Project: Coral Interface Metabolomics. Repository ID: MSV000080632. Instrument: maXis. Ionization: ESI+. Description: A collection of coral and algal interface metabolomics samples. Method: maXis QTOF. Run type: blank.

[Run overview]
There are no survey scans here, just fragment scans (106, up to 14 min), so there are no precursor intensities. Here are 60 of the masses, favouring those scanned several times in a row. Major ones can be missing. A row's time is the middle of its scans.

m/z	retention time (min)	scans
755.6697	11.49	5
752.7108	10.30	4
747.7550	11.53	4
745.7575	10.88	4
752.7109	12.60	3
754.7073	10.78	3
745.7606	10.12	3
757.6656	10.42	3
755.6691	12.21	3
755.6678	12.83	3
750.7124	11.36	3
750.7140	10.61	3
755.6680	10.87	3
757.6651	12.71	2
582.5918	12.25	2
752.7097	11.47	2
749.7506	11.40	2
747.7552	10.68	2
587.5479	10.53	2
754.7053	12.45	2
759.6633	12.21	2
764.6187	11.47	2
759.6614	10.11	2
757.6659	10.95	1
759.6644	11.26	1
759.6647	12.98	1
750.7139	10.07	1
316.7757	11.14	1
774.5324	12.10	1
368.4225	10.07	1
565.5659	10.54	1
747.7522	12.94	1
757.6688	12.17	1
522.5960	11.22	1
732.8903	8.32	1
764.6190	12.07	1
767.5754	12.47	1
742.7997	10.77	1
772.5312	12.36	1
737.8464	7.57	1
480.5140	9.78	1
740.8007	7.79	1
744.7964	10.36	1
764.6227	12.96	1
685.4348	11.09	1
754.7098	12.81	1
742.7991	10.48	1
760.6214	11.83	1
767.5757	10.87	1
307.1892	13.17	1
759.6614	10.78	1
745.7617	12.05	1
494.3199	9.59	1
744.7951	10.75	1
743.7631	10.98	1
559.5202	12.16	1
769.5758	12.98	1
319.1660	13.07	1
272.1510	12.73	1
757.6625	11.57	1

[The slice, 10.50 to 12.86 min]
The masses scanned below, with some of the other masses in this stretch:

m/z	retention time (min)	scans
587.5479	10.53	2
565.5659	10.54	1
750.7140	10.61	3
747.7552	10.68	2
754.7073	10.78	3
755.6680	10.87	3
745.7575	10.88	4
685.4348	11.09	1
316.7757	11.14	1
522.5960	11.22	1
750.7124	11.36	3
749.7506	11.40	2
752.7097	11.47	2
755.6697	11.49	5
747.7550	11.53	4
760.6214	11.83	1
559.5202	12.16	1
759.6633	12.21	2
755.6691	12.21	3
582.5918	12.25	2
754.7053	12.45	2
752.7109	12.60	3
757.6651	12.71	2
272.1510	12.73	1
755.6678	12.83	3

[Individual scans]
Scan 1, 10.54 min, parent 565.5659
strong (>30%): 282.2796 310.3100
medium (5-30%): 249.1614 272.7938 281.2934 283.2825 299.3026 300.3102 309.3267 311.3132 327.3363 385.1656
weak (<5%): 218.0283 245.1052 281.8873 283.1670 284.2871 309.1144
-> [M+H]+ of C36H72N2O2; probably N-[2-(hexadecanoylamino)ethyl]octadecanamide, CCCCCCCCCCCCCCCCCC(=O)NCCNC(=O)CCCCCCCCCCCCCCC or a near isomer. A better scan would help confirm this.
Fragment ions: 282.2796 = C18H36NO+; 309.3267 = C20H41N2+; 310.3100 = C20H40NO+; 327.3363 = C20H43N2O+

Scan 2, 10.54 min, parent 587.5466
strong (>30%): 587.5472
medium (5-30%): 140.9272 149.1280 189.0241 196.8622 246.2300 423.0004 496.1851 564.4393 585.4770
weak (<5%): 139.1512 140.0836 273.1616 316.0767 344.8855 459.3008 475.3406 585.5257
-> Comes out with scan 1, and the two masses fit one molecule, C36H72N2O2, as [M+H]+ there and [M+Na]+ here. So this ion is probably C36H72N2NaO2+.

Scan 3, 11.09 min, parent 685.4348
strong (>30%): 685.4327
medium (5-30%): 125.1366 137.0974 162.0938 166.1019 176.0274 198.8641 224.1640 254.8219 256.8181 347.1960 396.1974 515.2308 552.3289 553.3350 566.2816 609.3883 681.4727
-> Composition C42H63NaO4P+; not identified further. This ion alone may not settle the call.

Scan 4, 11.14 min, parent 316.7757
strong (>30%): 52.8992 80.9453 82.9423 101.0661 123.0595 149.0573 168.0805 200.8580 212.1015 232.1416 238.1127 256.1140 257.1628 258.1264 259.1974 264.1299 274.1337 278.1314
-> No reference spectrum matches. Formula: undetermined.

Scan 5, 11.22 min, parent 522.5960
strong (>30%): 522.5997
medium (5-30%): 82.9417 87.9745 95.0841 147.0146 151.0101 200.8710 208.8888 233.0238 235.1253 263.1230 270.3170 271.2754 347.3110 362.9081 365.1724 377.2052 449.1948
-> Best ion formula, uncertain: C36H76N+. Much of the strong signal is not assigned to this ion.

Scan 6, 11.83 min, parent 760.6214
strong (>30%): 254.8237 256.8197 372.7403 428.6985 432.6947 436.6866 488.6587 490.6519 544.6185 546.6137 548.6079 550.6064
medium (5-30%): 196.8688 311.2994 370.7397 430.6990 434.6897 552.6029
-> Best ion formula, uncertain: C43H87NO7P+. Much of the strong signal is not assigned to this ion.

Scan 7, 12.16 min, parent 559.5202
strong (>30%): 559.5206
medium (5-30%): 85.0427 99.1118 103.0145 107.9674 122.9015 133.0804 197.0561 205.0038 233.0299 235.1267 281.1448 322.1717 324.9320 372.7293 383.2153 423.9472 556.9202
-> Best ion formula, uncertain: C34H68N2NaO2+. This ion alone may not settle the call.

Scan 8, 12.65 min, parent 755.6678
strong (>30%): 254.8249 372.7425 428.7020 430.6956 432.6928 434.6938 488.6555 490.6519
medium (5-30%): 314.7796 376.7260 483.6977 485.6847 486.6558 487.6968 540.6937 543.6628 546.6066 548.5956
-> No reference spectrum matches. Formula: undetermined.

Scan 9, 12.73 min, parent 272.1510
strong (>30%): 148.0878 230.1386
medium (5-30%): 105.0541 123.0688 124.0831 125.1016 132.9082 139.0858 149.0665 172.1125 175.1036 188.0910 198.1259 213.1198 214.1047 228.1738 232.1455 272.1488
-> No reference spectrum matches. Formula: undetermined.

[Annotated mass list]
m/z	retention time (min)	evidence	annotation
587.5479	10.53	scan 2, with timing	probably [M+Na]+ of the molecule that gives 565.5659 (likely N-[2-(hexadecanoylamino)ethyl]octadecanamide or an isomer), usually a lab contaminant
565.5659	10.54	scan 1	likely N-[2-(hexadecanoylamino)ethyl]octadecanamide or an isomer, C36H72N2O2 [M+H]+, usually a lab contaminant
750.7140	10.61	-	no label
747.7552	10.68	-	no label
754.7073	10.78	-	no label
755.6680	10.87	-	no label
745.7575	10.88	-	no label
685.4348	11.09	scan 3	probably C42H63NaO4P+
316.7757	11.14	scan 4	no label
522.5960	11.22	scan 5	tentatively C36H76N+ (the spectrum may be mixed)
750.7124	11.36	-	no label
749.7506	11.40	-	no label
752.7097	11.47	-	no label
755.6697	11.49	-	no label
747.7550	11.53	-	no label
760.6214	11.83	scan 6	tentatively C43H87NO7P+ (the spectrum may be mixed)
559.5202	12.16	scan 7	tentatively C34H68N2NaO2+
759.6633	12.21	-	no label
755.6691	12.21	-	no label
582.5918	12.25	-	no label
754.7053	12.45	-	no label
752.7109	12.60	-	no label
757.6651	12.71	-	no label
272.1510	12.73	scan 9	no label
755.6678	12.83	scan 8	no label

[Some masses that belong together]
- At 10.54 min, 2 masses probably come from one molecule, likely N-[2-(hexadecanoylamino)ethyl]octadecanamide or an isomer (C36H72N2O2), usually a lab contaminant: 565.5659 [M+H]+ and 587.5479 [M+Na]+.